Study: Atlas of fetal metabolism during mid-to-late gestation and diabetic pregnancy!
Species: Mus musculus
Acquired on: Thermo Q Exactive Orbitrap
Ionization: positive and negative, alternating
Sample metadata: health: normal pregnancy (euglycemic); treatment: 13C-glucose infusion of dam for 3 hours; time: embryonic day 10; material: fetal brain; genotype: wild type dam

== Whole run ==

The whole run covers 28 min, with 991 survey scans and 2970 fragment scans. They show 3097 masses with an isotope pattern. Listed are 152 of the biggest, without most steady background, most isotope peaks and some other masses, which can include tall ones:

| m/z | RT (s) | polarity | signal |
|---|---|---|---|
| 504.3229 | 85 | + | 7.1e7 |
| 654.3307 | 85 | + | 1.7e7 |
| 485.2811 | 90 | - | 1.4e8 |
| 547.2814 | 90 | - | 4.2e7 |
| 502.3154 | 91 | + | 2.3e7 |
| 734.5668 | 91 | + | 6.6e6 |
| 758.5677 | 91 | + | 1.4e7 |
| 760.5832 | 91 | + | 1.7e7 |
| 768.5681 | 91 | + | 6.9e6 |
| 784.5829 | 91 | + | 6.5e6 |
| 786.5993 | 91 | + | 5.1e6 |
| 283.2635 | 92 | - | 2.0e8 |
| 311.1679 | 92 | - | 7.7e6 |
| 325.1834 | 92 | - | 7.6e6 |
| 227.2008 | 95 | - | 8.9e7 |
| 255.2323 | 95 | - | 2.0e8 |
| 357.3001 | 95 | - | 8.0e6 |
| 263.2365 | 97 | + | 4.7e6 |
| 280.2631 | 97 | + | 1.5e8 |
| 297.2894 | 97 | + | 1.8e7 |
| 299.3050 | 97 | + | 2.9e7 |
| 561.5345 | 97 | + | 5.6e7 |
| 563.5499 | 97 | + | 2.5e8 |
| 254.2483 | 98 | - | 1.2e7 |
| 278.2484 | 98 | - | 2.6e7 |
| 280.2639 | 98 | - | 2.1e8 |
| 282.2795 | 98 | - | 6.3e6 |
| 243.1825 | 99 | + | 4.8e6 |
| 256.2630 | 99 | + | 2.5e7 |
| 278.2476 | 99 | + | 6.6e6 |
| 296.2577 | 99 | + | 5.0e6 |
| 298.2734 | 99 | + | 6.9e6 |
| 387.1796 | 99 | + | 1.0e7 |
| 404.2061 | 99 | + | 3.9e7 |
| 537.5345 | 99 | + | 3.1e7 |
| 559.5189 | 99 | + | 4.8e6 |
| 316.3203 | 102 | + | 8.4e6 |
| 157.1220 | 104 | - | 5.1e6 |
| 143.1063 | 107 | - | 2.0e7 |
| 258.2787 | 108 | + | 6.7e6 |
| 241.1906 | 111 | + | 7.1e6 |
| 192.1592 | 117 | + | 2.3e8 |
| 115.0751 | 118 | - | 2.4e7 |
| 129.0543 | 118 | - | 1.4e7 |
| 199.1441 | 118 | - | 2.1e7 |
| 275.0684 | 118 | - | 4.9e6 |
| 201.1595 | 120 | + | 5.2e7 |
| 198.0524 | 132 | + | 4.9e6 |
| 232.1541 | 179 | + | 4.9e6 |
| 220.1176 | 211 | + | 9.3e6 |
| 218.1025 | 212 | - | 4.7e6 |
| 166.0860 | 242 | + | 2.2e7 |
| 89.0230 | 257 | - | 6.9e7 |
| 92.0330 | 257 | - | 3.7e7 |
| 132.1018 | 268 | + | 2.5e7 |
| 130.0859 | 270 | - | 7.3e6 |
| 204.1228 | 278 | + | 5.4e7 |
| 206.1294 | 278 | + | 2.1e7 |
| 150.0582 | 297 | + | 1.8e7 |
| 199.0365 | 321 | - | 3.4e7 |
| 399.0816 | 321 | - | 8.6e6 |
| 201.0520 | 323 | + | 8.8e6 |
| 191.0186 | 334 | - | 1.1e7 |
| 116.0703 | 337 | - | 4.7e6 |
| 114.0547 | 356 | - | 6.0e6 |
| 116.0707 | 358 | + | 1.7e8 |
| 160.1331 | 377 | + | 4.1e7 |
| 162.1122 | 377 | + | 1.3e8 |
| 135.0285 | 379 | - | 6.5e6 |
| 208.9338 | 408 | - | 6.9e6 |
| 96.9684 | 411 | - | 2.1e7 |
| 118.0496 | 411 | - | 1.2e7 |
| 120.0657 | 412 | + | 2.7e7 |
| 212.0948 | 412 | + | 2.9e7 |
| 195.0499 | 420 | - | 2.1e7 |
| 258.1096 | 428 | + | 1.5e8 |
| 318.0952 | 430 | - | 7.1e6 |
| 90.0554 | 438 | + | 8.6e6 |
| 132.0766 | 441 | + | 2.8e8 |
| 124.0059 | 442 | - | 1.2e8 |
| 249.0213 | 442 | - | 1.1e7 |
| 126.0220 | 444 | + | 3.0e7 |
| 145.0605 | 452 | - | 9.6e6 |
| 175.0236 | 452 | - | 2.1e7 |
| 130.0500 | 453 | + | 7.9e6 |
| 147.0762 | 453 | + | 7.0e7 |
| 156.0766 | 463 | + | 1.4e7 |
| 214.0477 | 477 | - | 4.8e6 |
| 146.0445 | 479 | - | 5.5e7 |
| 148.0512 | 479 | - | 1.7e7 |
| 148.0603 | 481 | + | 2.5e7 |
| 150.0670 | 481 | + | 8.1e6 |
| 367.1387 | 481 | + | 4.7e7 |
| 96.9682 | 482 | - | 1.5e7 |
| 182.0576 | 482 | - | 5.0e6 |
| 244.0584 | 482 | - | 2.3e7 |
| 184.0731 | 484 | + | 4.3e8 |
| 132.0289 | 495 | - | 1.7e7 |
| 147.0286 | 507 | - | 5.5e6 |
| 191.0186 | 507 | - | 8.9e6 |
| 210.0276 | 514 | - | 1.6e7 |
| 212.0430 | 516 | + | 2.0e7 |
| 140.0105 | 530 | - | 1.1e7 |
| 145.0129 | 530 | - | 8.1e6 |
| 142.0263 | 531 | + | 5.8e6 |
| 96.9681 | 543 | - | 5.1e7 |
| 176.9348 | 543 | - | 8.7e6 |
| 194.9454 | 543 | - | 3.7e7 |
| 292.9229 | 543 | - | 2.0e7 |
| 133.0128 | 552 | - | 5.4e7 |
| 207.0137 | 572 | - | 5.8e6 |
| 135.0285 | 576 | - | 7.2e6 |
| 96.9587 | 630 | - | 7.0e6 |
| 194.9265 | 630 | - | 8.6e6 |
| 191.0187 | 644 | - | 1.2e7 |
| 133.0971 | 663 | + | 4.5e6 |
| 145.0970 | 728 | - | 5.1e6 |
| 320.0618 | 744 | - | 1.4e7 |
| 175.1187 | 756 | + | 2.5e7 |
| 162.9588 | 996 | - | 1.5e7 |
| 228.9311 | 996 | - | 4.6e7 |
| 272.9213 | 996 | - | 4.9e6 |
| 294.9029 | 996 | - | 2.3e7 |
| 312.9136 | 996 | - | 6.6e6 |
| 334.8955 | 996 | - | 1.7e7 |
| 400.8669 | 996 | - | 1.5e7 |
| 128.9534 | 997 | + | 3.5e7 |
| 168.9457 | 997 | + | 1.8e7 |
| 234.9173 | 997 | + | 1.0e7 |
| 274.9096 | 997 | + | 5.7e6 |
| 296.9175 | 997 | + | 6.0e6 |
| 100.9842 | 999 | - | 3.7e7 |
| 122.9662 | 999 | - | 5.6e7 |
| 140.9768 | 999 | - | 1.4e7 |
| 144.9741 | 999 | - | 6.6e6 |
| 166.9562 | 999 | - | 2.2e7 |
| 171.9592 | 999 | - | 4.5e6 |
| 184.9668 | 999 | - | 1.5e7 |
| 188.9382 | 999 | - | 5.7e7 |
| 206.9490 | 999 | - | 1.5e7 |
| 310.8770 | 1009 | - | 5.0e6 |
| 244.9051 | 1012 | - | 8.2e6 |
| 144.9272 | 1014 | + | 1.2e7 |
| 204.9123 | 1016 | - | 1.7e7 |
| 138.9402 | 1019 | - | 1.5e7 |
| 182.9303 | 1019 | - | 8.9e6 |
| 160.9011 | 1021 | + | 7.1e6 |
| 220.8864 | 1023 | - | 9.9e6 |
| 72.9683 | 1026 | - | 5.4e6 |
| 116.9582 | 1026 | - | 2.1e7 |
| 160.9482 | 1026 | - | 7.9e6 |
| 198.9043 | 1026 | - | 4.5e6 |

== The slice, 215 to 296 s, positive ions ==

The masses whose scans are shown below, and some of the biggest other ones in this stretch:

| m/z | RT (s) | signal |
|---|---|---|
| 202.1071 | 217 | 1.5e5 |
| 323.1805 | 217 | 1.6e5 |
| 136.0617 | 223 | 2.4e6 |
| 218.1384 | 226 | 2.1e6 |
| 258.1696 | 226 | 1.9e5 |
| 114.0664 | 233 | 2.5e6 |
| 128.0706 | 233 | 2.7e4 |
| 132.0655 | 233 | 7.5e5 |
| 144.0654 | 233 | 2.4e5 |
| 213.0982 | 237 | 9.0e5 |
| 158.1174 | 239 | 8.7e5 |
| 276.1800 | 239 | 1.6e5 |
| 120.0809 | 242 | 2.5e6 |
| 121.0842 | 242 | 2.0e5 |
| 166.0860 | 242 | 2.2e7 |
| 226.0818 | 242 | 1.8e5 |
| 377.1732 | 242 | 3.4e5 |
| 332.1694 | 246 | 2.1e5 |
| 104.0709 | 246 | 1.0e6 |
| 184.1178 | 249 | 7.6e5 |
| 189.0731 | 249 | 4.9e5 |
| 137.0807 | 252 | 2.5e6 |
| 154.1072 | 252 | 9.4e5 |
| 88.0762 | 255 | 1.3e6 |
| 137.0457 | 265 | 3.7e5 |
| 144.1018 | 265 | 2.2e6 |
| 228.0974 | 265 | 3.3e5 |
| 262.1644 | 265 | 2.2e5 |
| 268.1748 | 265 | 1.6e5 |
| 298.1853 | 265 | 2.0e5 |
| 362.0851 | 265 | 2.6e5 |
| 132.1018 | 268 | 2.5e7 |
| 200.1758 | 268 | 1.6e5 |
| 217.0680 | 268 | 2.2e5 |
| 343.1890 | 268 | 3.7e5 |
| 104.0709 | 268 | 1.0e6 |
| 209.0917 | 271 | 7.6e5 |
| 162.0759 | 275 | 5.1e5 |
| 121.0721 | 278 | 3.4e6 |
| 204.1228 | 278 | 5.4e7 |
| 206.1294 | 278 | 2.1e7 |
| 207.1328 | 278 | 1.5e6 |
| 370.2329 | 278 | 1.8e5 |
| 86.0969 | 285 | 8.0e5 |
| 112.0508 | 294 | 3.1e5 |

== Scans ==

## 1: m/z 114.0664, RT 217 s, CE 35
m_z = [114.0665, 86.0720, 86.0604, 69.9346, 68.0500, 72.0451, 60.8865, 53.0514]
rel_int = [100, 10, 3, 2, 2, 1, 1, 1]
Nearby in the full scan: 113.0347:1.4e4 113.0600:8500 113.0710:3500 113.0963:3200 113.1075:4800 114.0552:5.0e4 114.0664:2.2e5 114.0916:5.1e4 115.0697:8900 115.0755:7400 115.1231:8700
[M+H]+ of C4H7N3O; best candidate, uncertain: Creatinine, CN1CC(=O)NC1=N. Likely class: Carboxylic acids and derivatives.
Structure candidates, most likely first: Creatinine, CN1CC(=O)NC1=N as [M+H]+, p=56% | Creatine, CN(CC(=O)O)C(=N)N as [M+H-H2O]+, p=5% | not listed, p=39%
Peaks: 72.0451 C3H6NO+ | 86.0720 C3H8N3+ | 114.0665 C4H8N3O+ precursor

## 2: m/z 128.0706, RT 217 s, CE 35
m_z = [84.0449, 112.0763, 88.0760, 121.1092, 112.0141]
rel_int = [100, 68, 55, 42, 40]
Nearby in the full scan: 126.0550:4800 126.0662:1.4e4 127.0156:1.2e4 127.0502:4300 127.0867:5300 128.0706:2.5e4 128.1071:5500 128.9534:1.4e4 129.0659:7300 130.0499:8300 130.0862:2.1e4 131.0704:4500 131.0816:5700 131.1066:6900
Ion C6H10NO2+, likely [M+H]+ of C6H9NO2; structure open.
Peaks: 84.0449 C4H6NO+

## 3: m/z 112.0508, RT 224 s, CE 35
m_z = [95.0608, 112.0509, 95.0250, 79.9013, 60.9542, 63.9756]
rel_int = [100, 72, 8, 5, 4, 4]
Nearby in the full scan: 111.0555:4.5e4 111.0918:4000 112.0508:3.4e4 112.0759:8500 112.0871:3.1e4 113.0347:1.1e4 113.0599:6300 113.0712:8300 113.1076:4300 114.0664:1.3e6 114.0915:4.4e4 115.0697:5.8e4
Ion formula C4H6N3O+; adduct and structure open. A better scan would help confirm this. Much of the strong signal is not assigned to this ion. The spectrum may be mixed.

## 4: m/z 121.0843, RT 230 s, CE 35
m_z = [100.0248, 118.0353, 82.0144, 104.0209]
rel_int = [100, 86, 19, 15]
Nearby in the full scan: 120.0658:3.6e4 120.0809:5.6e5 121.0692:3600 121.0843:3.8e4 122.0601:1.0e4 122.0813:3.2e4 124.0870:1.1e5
Ion formula probably C8H10N+. The selected precursor is its M+1 isotope peak.

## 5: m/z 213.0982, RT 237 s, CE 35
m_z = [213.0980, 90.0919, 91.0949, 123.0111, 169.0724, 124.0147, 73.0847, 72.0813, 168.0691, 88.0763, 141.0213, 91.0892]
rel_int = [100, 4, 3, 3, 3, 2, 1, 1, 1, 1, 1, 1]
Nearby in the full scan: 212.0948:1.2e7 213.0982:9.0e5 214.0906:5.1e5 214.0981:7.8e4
Ion formula C7H18NO4S+; adduct and structure open. Likely class: Organic sulfonic acids and derivatives. The selected precursor is its M+1 isotope peak.

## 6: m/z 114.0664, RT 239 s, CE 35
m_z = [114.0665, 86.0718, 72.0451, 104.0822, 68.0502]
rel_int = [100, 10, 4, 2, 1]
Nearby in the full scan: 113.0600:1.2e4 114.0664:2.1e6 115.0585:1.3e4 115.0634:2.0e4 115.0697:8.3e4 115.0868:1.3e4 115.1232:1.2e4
[M+H]+ of C4H7N3O, probably Creatinine, CN1CC(=O)NC1=N.
Structure candidates, most likely first: Creatinine, CN1CC(=O)NC1=N as [M+H]+, p=71% | Creatine, CN(CC(=O)O)C(=N)N as [M+H-H2O]+, p=5% | not listed, p=24%
Peaks: 72.0451 C3H6NO+ | 86.0718 C3H8N3+ | 114.0665 C4H8N3O+ precursor

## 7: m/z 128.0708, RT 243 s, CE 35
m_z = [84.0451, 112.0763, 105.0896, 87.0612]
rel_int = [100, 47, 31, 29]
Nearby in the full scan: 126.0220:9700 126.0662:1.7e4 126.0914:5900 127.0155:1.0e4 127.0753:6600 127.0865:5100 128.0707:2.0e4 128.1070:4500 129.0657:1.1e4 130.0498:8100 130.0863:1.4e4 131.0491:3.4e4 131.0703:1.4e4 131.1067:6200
Ion formula C6H10NO2+; adduct and structure open. A better scan would help confirm this.

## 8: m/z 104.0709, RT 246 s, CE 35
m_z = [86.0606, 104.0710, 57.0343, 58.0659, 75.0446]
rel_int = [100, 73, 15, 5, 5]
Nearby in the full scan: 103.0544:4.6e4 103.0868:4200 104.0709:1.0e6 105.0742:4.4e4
Tentatively 3-aminoisobutanoic acid, CC(CN)C(=O)O or a related isomer (C4H9NO2, [M+H]+).
Structure candidates for C4H9NO2 [M+H]+, most likely first: 3-aminoisobutanoic acid, CC(CN)C(=O)O, p=40% | not listed, p=60%
Peaks: 57.0343 C3H5O+ | 58.0659 C3H8N+ | 75.0446 C3H7O2+ | 86.0606 C4H8NO+ | 104.0710 C4H10NO2+ precursor

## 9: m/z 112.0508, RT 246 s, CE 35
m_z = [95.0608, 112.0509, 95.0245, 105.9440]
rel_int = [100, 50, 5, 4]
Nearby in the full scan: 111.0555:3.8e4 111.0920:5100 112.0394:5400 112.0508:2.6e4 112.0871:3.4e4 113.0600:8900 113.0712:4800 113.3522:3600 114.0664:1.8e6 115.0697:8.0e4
Ion formula C4H6N3O+; adduct and structure open. A better scan would help confirm this. Much of the strong signal is not assigned to this ion. The spectrum may be mixed.

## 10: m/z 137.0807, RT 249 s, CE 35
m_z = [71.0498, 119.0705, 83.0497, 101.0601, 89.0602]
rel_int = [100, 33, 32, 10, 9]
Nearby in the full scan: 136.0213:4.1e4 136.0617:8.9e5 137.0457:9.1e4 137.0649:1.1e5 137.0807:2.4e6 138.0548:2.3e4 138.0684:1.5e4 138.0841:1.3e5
[M+H]+ of C5H12O4, probably Pentaerythritol, OCC(CO)(CO)CO. Likely class: Organooxygen compounds.
Structure candidates for C5H12O4 [M+H]+, most likely first: Pentaerythritol, OCC(CO)(CO)CO, p=73% | 2-Methylerythritol, CC(O)(CO)C(O)CO, p=4% | not listed, p=23%
Peaks: 71.0498 C4H7O+ | 83.0497 C5H7O+ | 89.0602 C4H9O2+ | 101.0601 C5H9O2+ | 119.0705 C5H11O3+

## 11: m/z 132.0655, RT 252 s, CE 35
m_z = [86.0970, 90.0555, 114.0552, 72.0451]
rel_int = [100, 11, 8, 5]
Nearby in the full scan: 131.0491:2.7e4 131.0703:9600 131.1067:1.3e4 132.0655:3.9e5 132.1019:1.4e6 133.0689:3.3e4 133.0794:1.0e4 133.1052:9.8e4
Ion C5H10NO3+, likely [M+H]+ of C5H9NO3; structure open. Much of the strong signal is not assigned to this ion. The spectrum may be mixed.

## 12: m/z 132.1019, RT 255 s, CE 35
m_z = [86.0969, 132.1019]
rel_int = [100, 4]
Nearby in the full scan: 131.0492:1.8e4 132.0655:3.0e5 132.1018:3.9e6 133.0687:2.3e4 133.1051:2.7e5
Ion C6H14NO2+, likely [M+H]+ of C6H13NO2; structure open. Likely class: Carboxylic acids and derivatives.
Structure candidates for C6H13NO2 [M+H]+, most likely first: Isoleucine, CCC(C)C(N)C(=O)O, p=27% | Leucine, CC(C)CC(N)C(=O)O, p=5% | not listed, p=68%
Peaks: 86.0969 C5H12N+ | 132.1019 C6H14NO2+ precursor

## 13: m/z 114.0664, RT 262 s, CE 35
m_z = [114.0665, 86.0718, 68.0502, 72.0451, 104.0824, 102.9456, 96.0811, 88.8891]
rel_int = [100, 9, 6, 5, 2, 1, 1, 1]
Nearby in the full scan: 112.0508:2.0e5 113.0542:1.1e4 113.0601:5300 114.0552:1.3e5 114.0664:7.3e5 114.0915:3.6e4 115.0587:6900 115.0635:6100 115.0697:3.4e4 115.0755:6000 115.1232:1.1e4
[M+H]+ of C4H7N3O; best candidate, uncertain: Creatinine, CN1CC(=O)NC1=N. Likely class: Carboxylic acids and derivatives.
Structure candidates, most likely first: Creatinine, CN1CC(=O)NC1=N as [M+H]+, p=59% | Creatine, CN(CC(=O)O)C(=N)N as [M+H-H2O]+, p=5% | not listed, p=36%
Peaks: 72.0451 C3H6NO+ | 86.0718 C3H8N3+ | 114.0665 C4H8N3O+ precursor

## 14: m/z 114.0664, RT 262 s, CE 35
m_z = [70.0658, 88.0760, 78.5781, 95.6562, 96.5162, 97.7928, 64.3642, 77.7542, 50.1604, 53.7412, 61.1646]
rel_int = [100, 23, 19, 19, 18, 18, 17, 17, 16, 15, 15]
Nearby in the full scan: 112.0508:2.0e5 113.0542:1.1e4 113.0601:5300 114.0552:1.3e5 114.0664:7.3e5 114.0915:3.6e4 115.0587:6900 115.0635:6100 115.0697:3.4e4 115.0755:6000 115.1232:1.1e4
Ion formula probably C4H8N3O+. A better scan would help confirm this. Much of the strong signal is not assigned to this ion.

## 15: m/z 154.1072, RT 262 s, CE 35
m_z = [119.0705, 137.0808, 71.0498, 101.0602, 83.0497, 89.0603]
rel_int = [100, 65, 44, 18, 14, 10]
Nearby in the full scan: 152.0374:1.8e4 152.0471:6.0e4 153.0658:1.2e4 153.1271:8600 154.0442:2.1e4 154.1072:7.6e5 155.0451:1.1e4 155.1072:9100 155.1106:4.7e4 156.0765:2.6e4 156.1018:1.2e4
This mass peaks at the same time as that of scan 10, and the two masses fit one molecule, C5H12O4, as [M+H]+ there and [M+NH4]+ here. [M+NH4]+ of C5H12O4, probably Pentaerythritol, OCC(CO)(CO)CO. Likely class: Organooxygen compounds.
Structure candidates for C5H12O4 [M+NH4]+, most likely first: Pentaerythritol, OCC(CO)(CO)CO, p=74% | 2-Methylerythritol, CC(O)(CO)C(O)CO, p=3% | not listed, p=23%
Peaks: 71.0498 C4H7O+ | 83.0497 C5H7O+ | 89.0603 C4H9O2+ | 101.0602 C5H9O2+ | 119.0705 C5H11O3+ | 137.0808 C5H13O4+

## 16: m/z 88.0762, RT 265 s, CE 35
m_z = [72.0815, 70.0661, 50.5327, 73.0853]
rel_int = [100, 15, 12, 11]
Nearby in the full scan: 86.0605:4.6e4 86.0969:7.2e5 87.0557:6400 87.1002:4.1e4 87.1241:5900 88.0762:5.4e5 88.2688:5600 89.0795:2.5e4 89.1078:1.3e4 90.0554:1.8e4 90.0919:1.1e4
Ion C4H10NO+, likely [M+H]+ of C4H9NO; structure open.

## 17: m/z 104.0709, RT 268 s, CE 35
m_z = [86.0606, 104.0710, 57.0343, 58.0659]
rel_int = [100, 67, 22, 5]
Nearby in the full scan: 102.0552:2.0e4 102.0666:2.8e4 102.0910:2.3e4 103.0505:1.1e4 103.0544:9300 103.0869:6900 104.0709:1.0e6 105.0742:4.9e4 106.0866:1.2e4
Tentatively 3-aminoisobutanoic acid, CC(CN)C(=O)O or a related isomer (C4H9NO2, [M+H]+).
Structure candidates for C4H9NO2 [M+H]+, most likely first: 3-aminoisobutanoic acid, CC(CN)C(=O)O, p=40% | not listed, p=60%
Peaks: 57.0343 C3H5O+ | 58.0659 C3H8N+ | 86.0606 C4H8NO+ | 104.0710 C4H10NO2+ precursor

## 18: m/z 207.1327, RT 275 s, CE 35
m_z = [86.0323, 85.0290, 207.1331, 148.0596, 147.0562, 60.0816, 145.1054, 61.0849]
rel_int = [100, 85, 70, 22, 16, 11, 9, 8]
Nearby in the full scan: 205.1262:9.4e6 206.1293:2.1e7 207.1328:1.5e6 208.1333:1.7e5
Losses from the precursor: C3H9N to 148.0596.

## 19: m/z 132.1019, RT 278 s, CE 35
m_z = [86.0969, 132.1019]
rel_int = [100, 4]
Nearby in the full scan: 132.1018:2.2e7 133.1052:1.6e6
Ion C6H14NO2+, likely [M+H]+ of C6H13NO2; structure open. Likely class: Carboxylic acids and derivatives.
Structure candidates for C6H13NO2 [M+H]+, most likely first: Leucine, CC(C)CC(N)C(=O)O, p=32% | Isoleucine, CCC(C)C(N)C(=O)O, p=11% | 3-aminopentan-3-yl formate, CCC(N)(CC)OC=O, p=5% | not listed, p=52%
Peaks: 86.0969 C5H12N+ | 132.1019 C6H14NO2+ precursor

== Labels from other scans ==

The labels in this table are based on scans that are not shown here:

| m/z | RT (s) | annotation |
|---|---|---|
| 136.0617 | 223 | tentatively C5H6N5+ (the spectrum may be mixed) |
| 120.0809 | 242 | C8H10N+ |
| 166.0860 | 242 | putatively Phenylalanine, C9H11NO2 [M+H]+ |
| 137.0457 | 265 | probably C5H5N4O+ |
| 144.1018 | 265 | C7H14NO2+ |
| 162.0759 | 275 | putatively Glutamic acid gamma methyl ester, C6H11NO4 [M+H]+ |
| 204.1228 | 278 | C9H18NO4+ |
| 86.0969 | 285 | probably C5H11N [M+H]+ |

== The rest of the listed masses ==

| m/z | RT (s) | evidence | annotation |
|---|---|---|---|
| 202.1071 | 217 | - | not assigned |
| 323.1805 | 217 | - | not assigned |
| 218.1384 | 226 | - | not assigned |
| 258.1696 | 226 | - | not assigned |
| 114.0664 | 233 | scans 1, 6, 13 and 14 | likely Creatinine, C4H7N3O [M+H]+ |
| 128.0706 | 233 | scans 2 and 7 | probably C6H9NO2 [M+H]+ |
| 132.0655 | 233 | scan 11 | probably C5H9NO3 [M+H]+ (the spectrum may be mixed) |
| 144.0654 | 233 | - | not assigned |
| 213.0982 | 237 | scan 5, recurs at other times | perhaps an isotope peak of C7H18NO4S+ (perhaps background, or a peak's tail) |
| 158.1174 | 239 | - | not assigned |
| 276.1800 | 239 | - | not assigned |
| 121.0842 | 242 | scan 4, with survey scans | probably an isotope peak of 120.0809 |
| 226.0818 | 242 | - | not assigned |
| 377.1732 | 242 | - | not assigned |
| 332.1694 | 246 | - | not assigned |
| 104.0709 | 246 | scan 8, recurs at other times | tentatively 3-aminoisobutanoic acid or an isomer, C4H9NO2 [M+H]+ (perhaps background, or a peak's tail) |
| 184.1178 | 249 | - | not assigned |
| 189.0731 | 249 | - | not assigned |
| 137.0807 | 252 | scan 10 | likely Pentaerythritol, C5H12O4 [M+H]+ |
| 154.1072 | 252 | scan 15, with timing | probably [M+NH4]+ of the molecule that gives 137.0807 (likely Pentaerythritol) |
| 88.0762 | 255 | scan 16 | probably C4H9NO [M+H]+ |
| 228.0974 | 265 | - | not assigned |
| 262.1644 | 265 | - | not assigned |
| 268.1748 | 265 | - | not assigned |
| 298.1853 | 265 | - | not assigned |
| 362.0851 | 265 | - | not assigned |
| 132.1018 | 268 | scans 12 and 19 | probably C6H13NO2 [M+H]+ |
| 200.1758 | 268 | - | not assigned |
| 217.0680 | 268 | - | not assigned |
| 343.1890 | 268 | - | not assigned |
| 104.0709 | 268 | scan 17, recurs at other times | tentatively 3-aminoisobutanoic acid or an isomer, C4H9NO2 [M+H]+ (perhaps background, or a peak's tail) |
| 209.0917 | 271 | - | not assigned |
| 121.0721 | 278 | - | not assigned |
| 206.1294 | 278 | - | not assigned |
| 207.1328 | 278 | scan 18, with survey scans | probably an isotope peak of 206.1294 |
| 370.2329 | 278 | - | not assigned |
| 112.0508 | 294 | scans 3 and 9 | probably C4H6N3O+ (the spectrum may be mixed) |

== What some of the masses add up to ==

- At 252 s, 2 masses probably come from one molecule, likely Pentaerythritol (C5H12O4): 137.0807 [M+H]+ and 154.1072 [M+NH4]+.